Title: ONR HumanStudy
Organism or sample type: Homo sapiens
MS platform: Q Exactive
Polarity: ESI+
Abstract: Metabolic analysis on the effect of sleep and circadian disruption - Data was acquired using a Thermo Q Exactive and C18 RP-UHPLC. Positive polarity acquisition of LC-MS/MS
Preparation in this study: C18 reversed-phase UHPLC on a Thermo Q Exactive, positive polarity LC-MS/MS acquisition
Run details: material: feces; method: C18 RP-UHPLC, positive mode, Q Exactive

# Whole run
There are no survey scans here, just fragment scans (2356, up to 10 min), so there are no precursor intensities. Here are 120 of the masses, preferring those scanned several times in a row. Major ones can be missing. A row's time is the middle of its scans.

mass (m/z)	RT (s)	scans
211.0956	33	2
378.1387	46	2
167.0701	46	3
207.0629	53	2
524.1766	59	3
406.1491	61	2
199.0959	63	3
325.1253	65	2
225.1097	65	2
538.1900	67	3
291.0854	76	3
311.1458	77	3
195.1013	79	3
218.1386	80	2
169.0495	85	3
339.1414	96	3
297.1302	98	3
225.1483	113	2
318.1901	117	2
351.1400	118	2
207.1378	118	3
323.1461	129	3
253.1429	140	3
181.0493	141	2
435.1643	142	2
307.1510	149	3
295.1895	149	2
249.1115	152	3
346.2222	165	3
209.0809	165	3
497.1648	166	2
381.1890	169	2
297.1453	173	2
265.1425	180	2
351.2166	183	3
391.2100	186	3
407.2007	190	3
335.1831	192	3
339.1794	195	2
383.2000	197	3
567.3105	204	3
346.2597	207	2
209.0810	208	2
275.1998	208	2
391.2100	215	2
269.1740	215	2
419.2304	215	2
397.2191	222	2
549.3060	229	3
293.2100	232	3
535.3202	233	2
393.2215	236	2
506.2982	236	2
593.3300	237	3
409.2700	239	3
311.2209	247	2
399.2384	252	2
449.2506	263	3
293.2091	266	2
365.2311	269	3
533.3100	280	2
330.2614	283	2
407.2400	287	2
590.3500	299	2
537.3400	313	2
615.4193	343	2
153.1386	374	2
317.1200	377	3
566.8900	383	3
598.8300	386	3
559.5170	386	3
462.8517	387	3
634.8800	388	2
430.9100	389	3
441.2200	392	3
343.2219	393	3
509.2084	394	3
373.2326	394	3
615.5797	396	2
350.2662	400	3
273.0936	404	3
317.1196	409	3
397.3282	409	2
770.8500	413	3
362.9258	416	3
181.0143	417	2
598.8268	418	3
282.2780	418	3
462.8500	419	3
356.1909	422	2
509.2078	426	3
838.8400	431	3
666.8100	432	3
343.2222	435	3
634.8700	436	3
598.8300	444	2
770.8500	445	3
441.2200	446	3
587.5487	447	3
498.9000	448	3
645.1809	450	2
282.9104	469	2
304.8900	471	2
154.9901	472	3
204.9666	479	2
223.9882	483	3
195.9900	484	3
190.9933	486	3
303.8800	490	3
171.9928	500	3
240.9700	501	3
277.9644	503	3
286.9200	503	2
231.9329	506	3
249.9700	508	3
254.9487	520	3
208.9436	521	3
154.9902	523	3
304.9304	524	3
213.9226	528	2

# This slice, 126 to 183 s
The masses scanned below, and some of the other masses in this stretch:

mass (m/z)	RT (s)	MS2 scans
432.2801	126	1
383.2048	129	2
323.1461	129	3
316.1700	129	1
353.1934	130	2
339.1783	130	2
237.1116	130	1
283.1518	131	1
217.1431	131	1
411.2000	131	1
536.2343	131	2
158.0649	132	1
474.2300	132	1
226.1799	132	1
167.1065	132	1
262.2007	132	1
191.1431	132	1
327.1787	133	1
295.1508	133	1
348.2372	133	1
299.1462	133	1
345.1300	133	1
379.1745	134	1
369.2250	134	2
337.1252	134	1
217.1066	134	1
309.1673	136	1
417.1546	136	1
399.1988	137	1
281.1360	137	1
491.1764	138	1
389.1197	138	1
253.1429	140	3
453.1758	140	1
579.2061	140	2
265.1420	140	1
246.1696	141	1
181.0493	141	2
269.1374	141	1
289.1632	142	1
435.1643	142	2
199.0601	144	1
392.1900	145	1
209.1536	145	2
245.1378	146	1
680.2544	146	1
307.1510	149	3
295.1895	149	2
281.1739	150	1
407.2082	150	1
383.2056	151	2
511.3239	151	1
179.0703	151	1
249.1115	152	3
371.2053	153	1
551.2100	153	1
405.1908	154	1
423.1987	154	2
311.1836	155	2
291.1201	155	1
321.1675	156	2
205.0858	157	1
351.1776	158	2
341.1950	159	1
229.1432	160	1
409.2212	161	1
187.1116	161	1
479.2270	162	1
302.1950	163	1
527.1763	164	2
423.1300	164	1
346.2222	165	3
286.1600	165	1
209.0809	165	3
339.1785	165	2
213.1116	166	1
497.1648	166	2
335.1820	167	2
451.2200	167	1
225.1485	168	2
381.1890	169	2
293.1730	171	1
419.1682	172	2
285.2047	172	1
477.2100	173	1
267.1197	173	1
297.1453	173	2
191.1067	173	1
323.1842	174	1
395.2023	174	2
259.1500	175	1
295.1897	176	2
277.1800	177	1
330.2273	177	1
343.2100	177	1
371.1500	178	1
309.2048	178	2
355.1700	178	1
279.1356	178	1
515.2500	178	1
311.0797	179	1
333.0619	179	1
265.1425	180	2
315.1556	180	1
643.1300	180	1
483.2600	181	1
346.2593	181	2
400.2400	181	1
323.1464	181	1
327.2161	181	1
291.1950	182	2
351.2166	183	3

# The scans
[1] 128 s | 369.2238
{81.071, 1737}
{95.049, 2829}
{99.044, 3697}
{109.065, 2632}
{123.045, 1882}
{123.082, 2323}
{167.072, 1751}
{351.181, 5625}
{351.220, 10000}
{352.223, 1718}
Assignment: Low-mass fragments fit 123.045 C7H7O2+, 81.071 C6H9+. Formula: undetermined. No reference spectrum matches.

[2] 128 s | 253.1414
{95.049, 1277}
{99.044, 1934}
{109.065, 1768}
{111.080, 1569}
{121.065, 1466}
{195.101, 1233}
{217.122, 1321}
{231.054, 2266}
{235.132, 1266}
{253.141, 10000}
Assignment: Neutral losses: H2O to 235.132. Formula: undetermined. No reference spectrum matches.

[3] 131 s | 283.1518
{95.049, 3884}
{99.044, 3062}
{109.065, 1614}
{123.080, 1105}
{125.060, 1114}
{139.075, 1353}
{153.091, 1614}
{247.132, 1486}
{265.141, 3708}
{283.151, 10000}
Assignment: Neutral losses: H2O to 265.141, 2 H2O to 247.132. Formula candidates: C15H23O5+ 0.82; C13H24NaO5+ 0.08. Assuming C15H23O5+: assigned product ions: 265.141 C15H21O4+, 247.132 C15H19O3+, 139.075 C8H11O2+, 109.065 C7H9O+, 99.044 C5H7O2+, 95.049 C6H7O+. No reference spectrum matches. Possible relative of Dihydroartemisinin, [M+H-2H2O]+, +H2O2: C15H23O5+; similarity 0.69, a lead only.

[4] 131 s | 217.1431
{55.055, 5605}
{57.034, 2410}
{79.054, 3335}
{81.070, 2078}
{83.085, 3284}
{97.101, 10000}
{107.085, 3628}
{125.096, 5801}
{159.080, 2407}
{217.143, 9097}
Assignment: Assigned product ions: 97.101 C7H13+, 55.055 C4H7+. Tentatively the lipid MG 8:0;O (C11H22O5, [M+H-H2O]+).

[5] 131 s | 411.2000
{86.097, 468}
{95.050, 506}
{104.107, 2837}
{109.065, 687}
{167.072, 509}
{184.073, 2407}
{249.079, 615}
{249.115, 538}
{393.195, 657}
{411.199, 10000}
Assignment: Low-mass fragments fit 104.107 C5H14NO+, 95.050 C6H7O+, 86.097 C5H12N+. Possible markers: 104.107 (choline). Formula: undetermined. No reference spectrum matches.

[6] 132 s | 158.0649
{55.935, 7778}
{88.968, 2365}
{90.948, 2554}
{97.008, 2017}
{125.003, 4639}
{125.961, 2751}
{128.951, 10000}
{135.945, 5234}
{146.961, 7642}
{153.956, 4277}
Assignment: Formula: undetermined. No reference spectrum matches.

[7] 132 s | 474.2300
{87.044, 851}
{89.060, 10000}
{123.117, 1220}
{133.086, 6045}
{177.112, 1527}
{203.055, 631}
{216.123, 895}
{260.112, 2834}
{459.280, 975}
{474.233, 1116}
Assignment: Assigned ions: 260.112 C11H18NO6+, 89.060 C4H9O2+. Best ion formula, uncertain: C22H36NO10+.

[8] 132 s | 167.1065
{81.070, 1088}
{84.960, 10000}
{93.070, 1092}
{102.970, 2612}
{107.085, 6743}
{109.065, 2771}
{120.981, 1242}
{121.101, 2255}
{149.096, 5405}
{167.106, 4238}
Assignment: Neutral losses: C2H4O2 to 107.085. Assigned product ions: 109.065 C7H9O+, 107.085 C8H11+. Composition C10H15O2+; not identified further.

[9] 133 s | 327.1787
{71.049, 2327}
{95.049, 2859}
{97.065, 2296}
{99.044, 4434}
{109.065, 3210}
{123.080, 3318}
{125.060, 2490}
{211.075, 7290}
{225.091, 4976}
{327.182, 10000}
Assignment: Formula candidates: C17H27O6+ 0.59. Assuming C17H27O6+: fragment formulas: 225.091 C15H13O2+, 211.075 C14H11O2+, 99.044 C5H7O2+. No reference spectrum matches.

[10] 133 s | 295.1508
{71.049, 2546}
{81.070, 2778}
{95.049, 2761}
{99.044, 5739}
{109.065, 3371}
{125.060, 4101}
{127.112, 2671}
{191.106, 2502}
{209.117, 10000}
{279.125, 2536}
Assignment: Low-mass fragments fit 81.070 C6H9+. Formula: undetermined. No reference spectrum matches.

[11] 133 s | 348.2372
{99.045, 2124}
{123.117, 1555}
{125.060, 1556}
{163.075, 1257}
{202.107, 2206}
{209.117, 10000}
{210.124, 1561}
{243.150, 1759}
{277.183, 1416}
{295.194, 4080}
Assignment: Low-mass fragments fit 123.117 C9H15+, 99.045 C5H7O2+. Formula: undetermined. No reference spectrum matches.

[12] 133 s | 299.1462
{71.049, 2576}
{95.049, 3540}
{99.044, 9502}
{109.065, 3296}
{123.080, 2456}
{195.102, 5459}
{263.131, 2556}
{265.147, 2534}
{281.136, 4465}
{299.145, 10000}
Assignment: Neutral losses: H2O to 281.136. Formula candidates: C15H23O6+ 0.76; C13H24NaO6+ 0.08. If right, neutral C15H22O6, [M+H]+. Assuming C15H23O6+: peaks explained: 195.102 C11H15O3+, 99.044 C5H7O2+. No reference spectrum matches.

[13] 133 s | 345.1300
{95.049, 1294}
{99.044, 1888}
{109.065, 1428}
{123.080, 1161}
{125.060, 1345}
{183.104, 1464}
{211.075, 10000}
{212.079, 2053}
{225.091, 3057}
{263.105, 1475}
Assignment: Ion C19H21O6+, likely [M+H]+ of C19H20O6; structure open. This scan alone may not settle the call.
Structure candidates for C19H20O6 [M+H]+, most likely first: carpinontriol B, O=C1CCc2ccc(O)c(c2)-c2cc(ccc2O)CC(O)C(O)C1O 10% | Carpinontriol A, O=C1CC(O)C(O)Cc2ccc(O)c(c2)-c2cc(ccc2O)CC1O 9% | O=C1CC(O)Cc2ccc(O)c(c2)-c2cc(ccc2O)CC(O)C1O 4% | not listed 77%

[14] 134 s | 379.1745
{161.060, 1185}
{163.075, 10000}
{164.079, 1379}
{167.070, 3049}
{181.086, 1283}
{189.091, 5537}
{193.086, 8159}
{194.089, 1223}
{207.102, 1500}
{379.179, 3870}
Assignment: Best ion formula, uncertain: C20H27O7+. Another ion of the same compound would help confirm this.

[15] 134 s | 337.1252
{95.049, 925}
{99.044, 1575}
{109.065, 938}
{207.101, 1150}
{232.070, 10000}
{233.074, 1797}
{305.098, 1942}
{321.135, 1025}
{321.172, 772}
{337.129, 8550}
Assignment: Neutral losses: CH4O to 305.098. Formula: undetermined. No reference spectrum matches.

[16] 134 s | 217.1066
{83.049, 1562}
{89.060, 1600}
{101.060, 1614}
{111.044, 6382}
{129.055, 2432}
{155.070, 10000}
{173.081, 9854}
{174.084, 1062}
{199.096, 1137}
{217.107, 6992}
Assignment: Neutral losses: H2O to 199.096. Peaks explained: 173.081 C8H13O4+, 155.070 C8H11O3+, 111.044 C6H7O2+. [M+H]+ of C10H16O5; best candidate, uncertain: Lactone G (AA-DEG), O=C1CCCCC(=O)OCCOCCO1.
Structure candidates for C10H16O5 [M+H]+, most likely first: Lactone G (AA-DEG), O=C1CCCCC(=O)OCCOCCO1 62% | not listed 38%

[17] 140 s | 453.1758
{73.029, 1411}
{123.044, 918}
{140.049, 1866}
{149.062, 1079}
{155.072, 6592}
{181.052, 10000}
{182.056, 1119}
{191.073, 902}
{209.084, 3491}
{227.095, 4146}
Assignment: Composition C22H29O10+; not identified further. Another ion of the same compound would help confirm this. Some main peaks are unassigned, so the spectrum may be mixed.

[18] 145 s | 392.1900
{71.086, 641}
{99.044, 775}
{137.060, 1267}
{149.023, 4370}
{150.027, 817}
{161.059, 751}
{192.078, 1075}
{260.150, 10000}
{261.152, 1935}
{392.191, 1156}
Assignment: Neutral losses: C5H8O4 to 260.150. Low-mass fragments fit 71.086 C5H11+. Formula: undetermined. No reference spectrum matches.

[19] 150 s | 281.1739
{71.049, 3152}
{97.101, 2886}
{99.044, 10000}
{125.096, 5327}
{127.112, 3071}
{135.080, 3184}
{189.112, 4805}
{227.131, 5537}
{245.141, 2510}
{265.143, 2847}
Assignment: Composition C16H25O4+; not identified further. This scan alone may not settle the call.

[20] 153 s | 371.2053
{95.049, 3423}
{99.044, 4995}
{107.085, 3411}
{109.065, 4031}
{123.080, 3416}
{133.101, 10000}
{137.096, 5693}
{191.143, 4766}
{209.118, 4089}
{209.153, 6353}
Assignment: Neutral losses: C6H10O5 to 209.153, C6H12O6 to 191.143. Fragment formulas: 209.153 C13H21O2+, 191.143 C13H19O+, 137.096 C9H13O+, 99.044 C5H7O2+. Best ion formula, uncertain: C19H31O7+.

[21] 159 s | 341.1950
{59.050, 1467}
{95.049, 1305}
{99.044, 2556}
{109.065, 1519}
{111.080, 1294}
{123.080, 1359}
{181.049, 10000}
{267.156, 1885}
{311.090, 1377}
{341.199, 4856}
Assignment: Low-mass fragments fit 59.050 C3H7O+. Formula: undetermined. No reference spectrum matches.

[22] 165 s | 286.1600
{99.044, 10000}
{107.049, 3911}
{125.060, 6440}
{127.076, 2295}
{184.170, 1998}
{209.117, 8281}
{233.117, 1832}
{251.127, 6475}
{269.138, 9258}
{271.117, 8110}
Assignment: Formula: undetermined. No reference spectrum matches.

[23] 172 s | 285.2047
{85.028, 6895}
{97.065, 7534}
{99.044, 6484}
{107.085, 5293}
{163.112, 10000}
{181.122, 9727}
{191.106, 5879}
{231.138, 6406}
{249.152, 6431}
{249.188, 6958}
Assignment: Peaks explained: 181.122 C11H17O2+, 97.065 C6H9O+, 85.028 C4H5O2+. Composition C16H29O4+; not identified further.

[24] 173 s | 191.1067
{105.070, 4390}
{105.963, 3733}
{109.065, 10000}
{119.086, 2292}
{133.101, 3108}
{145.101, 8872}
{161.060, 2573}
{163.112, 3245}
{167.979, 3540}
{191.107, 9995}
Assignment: Assigned ions: 163.112 C11H15O+, 161.060 C10H9O2+, 145.101 C11H13+, 119.086 C9H11+, 109.065 C7H9O+, 105.070 C8H9+. Composition C12H15O2+; not identified further.

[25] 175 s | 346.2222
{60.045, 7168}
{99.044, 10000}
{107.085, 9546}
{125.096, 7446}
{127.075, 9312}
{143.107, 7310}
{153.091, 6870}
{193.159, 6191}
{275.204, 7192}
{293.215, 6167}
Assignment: Peaks explained: 107.085 C8H11+, 99.044 C5H7O2+. Composition C17H32NO6+; not identified further.

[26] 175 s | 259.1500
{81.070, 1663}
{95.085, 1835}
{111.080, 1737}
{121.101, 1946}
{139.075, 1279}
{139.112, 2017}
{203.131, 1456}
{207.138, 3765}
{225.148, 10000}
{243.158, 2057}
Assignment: Low-mass fragments fit 95.085 C7H11+, 81.070 C6H9+. Formula: undetermined. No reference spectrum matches.

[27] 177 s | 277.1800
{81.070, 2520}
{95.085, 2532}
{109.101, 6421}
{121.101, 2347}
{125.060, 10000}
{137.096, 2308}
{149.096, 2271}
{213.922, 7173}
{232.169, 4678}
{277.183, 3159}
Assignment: Fragments: 125.060 C7H9O2+, 109.101 C8H13+. Composition C17H25O3+; not identified further.

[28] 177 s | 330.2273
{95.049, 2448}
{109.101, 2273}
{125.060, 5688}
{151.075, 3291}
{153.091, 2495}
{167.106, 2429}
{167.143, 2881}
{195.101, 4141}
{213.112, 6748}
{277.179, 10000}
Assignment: Peaks explained: 277.179 C17H25O3+, 213.112 C11H17O4+, 125.060 C7H9O2+. Ion C17H32NO5+, likely [M+NH4]+ of C17H28O5; structure open.

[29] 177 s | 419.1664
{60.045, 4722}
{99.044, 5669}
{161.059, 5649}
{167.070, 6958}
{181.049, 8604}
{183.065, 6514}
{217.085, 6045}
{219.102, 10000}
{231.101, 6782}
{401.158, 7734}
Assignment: Neutral losses: H2O to 401.158. Formula candidates: C17H27N2O10+ 0.69. If right, neutral C17H26N2O10, [M+H]+. Assuming C17H27N2O10+: fragment formulas: 401.158 C17H25N2O9+, 231.101 C14H15O3+, 219.102 C13H15O3+, 183.065 C9H11O4+, 181.049 C9H9O4+, 167.070 C9H11O3+. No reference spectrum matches.

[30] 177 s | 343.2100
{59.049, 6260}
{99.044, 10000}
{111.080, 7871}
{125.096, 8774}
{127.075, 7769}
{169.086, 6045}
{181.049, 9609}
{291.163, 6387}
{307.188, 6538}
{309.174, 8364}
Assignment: Neutral losses: 2 H2O to 307.188. Assigned product ions: 307.188 C18H27O4+, 181.049 C9H9O4+, 127.075 C7H11O2+, 111.080 C7H11O+, 99.044 C5H7O2+, 59.049 C3H7O+. Ion C18H31O6+, likely [M+H]+ of C18H30O6; structure open.

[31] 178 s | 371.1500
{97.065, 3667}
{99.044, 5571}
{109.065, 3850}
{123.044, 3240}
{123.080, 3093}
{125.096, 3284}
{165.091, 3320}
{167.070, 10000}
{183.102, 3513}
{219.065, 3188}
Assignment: Best ion formula, uncertain: C21H23O6+. This scan alone may not settle the call.
Structure candidates for C21H24O7 [M+H-H2O]+, most likely first: Simulanol, COc1cc(C2Oc3c(OC)cc(C=CCO)cc3C2CO)cc(OC)c1O 16% | not listed 84%

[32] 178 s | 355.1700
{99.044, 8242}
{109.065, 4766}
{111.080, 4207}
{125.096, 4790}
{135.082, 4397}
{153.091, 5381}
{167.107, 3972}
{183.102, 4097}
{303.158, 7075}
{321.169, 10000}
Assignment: Formula: undetermined. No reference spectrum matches.

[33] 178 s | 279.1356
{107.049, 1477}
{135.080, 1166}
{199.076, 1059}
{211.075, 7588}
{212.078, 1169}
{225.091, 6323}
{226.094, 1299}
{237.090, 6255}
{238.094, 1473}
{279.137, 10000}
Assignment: Neutral losses: C3H6 to 237.090. Tentatively Oc1ccc2cc1Oc1ccc(cc1)CCC=CC=CC2 or a related isomer (C19H18O2, [M+H]+).
Structure candidates for C19H18O2 [M+H]+, most likely first: Oc1ccc2cc1Oc1ccc(cc1)CCC=CC=CC2 41% | Oc1ccc2cc1-c1cc(ccc1O)CCC=CC=CC2 3% | not listed 56%

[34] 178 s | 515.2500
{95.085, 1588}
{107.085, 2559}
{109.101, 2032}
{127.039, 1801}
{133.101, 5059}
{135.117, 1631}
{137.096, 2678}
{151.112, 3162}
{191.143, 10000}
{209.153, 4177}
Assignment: Neutral losses: C12H20O10 to 191.143. Fragment formulas: 209.153 C13H21O2+, 191.143 C13H19O+, 151.112 C10H15O+, 137.096 C9H13O+. Ion C25H39O11+, likely [M+H]+ of C25H38O11; structure open.
Structure candidates for C25H38O11 [M+H]+, most likely first: CC1=CC(=O)CC(C)(C)C1C=CC(C)OC1OC(CO)C(O)C(OC(=O)CC(C)(O)CC(=O)O)C1O (in silico) 11% | CC1=CC(=O)CC(C)(C)C1C=CC(C)OC1OC(COC(=O)CC(C)(O)CC(=O)O)C(O)C(O)C1O (in silico) 3% | not listed 86%

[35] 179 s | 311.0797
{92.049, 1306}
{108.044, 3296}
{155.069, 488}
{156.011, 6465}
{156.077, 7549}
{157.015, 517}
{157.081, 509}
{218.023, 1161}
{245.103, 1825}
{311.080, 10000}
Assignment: Fragments: 156.077 C6H10N3O2+, 156.011 C6H6NO2S+, 108.044 C6H6NO+. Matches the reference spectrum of Sulfadimethoxine. Formula C12H14N4O4S, ion [M+H]+, structure COc1cc(NS(=O)(=O)c2ccc(N)cc2)nc(OC)n1. The isomer Sulfadoxine (COc1ncnc(NS(=O)(=O)c2ccc(N)cc2)c1OC) fits about as well.

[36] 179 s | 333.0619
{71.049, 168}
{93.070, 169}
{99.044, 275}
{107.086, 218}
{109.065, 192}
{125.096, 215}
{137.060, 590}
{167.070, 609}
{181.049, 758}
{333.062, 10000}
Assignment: Comes out with scan 35, and the two masses fit one molecule, C12H14N4O4S, as [M+H]+ there and [M+Na]+ here. Tentatively Sulfadimethoxine, COc1cc(NS(=O)(=O)c2ccc(N)cc2)nc(OC)n1 or a related isomer (C12H14N4O4S, [M+Na]+). Another ion of the same compound would help confirm this.

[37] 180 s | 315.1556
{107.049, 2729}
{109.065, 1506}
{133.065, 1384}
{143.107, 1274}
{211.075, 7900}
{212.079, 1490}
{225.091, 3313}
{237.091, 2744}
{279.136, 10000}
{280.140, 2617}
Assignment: Neutral losses: 2 H2O to 279.136. Assigned ions: 279.136 C19H19O2+, 211.075 C14H11O2+. Ion C19H23O4+, likely [M+H]+ of C19H22O4; structure open.
Structure candidates for C19H22O4 [M+H]+, most likely first: Oc1ccc2cc1Oc1ccc(cc1)CCC(O)CC(O)CC2 30% | Oc1ccc2cc1Oc1ccc(cc1)CCCCC(O)C(O)C2 (in silico) 5% | not listed 65%

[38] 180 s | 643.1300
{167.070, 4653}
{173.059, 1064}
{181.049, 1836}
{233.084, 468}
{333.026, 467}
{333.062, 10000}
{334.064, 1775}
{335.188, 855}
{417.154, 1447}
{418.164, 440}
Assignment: Appears at about the same time as scan 35, and together they fit one molecule, C12H14N4O4S, as [M+H]+ there and [2M+Na]+ here. [2M+Na]+ of C12H14N4O4S; best candidate, uncertain: Sulfadimethoxine, COc1cc(NS(=O)(=O)c2ccc(N)cc2)nc(OC)n1. Another ion of the same compound would help confirm this.

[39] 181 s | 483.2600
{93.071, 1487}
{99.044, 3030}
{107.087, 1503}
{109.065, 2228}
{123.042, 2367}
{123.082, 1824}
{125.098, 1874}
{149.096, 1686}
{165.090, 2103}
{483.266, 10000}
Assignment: Low-mass fragments fit 107.087 C8H11+, 93.071 C7H9+. Formula: undetermined. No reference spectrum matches.

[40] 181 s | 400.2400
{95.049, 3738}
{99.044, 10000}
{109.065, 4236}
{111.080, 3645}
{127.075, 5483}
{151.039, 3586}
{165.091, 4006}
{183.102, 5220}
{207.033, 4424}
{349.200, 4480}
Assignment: Formula: undetermined. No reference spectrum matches.

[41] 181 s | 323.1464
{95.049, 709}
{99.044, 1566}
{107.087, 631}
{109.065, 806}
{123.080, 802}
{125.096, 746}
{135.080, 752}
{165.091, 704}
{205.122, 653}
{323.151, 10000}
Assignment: Low-mass fragments fit 107.087 C8H11+. Formula candidates: C17H23O6+ 0.12. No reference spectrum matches.

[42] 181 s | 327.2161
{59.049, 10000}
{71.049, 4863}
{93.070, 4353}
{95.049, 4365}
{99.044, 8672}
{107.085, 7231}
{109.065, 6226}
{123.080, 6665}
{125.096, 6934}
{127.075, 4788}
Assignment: Fragments: 107.085 C8H11+, 99.044 C5H7O2+, 59.049 C3H7O+. Ion C18H31O5+, likely [M+H]+ of C18H30O5; structure open.

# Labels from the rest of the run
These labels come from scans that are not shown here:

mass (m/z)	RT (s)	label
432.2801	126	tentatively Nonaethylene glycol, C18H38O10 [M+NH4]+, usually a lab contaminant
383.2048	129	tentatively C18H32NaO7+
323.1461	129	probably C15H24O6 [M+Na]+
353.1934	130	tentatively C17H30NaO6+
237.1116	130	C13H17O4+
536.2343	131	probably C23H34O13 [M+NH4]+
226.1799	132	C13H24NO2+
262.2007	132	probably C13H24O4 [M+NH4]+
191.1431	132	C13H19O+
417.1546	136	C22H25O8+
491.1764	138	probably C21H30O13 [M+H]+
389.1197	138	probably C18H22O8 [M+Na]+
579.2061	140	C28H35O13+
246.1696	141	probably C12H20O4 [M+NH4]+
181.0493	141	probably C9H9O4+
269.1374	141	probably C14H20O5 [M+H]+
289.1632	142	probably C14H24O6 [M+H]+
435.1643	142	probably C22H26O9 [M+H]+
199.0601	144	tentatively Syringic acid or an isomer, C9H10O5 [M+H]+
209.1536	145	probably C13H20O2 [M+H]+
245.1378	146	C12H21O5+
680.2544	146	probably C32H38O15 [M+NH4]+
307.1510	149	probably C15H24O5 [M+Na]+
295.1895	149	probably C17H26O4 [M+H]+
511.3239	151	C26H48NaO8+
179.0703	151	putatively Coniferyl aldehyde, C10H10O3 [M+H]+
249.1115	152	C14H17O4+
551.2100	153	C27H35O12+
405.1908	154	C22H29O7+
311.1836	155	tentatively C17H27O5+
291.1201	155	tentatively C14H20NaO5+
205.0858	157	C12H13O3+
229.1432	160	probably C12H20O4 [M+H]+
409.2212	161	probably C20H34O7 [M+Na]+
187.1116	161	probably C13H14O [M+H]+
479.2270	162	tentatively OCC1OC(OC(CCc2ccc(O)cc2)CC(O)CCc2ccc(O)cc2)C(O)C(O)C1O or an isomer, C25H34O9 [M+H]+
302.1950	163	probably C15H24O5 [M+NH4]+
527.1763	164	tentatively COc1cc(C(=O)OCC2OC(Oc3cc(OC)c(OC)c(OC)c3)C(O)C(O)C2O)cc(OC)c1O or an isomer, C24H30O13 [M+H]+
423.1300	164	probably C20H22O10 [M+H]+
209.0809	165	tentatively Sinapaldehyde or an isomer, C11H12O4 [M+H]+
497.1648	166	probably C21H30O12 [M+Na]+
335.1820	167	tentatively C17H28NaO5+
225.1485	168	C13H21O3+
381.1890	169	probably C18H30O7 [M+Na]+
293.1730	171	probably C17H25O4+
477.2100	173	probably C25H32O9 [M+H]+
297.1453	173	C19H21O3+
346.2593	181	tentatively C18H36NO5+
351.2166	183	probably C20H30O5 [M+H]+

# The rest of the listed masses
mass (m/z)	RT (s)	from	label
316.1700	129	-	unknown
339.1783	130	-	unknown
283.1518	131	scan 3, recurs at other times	unknown (perhaps background, or a peak's tail)
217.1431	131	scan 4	tentatively MG 8:0;O, C11H22O5 [M+H-H2O]+
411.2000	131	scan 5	unknown
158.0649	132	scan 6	unknown
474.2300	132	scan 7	tentatively C22H36NO10+
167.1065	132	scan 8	C10H15O2+
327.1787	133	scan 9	unknown
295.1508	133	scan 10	unknown
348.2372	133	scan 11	unknown
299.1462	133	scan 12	unknown
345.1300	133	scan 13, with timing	probably C19H20O6 [M+H]+, though it may just be [M+2Na-H]+ of the molecule that gives 323.1461 (C15H24O6)
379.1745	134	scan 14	tentatively C20H27O7+
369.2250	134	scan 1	unknown
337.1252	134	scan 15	unknown
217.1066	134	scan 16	tentatively Lactone G (AA-DEG), C10H16O5 [M+H]+, usually a lab contaminant
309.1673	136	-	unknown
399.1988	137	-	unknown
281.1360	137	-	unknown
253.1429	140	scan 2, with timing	probably [M+H-2H2O]+ of the molecule that gives 289.1632 (C14H24O6)
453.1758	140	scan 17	probably C22H29O10+ (the spectrum may be mixed)
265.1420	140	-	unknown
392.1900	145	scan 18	unknown
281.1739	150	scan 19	probably C16H25O4+
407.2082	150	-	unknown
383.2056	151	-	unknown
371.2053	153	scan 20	tentatively C19H31O7+
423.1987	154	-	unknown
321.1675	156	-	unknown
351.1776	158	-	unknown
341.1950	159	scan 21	unknown
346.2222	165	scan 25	C17H32NO6+
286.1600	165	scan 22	unknown
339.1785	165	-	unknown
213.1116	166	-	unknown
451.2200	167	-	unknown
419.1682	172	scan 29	unknown
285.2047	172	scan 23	C16H29O4+
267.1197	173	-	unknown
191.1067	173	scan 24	C12H15O2+
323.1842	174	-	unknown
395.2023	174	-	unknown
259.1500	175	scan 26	unknown
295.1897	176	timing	probably [M+H-H2O]+ of the molecule that gives 330.2273 (C17H28O5)
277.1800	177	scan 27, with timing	probably [M+H-2H2O]+ of the molecule that gives 330.2273 (C17H28O5)
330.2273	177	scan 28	probably C17H28O5 [M+NH4]+
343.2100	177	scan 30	probably C18H30O6 [M+H]+
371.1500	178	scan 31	tentatively C21H23O6+
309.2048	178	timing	probably [M+H-H2O]+ of the molecule that gives 327.2161 (C18H30O5)
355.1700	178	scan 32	unknown
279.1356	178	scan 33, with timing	tentatively Oc1ccc2cc1Oc1ccc(cc1)CCC=CC=CC2 or an isomer, C19H18O2 [M+H]+, though it may just be [M+H-2H2O]+ of the molecule that gives 315.1556 (C19H22O4)
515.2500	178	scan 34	probably C25H38O11 [M+H]+
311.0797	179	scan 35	putatively Sulfadimethoxine or an isomer, C12H14N4O4S [M+H]+, often an added standard
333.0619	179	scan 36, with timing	probably [M+Na]+ of the molecule that gives 311.0797 (putatively Sulfadimethoxine or an isomer), often an added standard
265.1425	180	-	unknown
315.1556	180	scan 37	probably C19H22O4 [M+H]+
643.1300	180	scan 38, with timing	probably [2M+Na]+ of the molecule that gives 311.0797 (putatively Sulfadimethoxine or an isomer), often an added standard
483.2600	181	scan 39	unknown
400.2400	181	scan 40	unknown
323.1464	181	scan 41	unknown
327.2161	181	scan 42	probably C18H30O5 [M+H]+
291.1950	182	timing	probably [M+H-2H2O]+ of the molecule that gives 327.2161 (C18H30O5)

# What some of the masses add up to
- At 142 s, 2 masses probably come from one molecule, C14H24O6: 289.1632 [M+H]+ and 253.1429 [M+H-2H2O]+.
- At 177 s, 3 masses probably come from one molecule, C17H28O5: 330.2273 [M+NH4]+, 295.1897 [M+H-H2O]+ and 277.1800 [M+H-2H2O]+.
- At 179 s, 3 masses probably come from one molecule, putatively Sulfadimethoxine or an isomer (C12H14N4O4S), often an added standard: 311.0797 [M+H]+, 333.0619 [M+Na]+ and 643.1300 [2M+Na]+.
- At 181 s, 3 masses probably come from one molecule, C18H30O5: 327.2161 [M+H]+, 309.2048 [M+H-H2O]+ and 291.1950 [M+H-2H2O]+.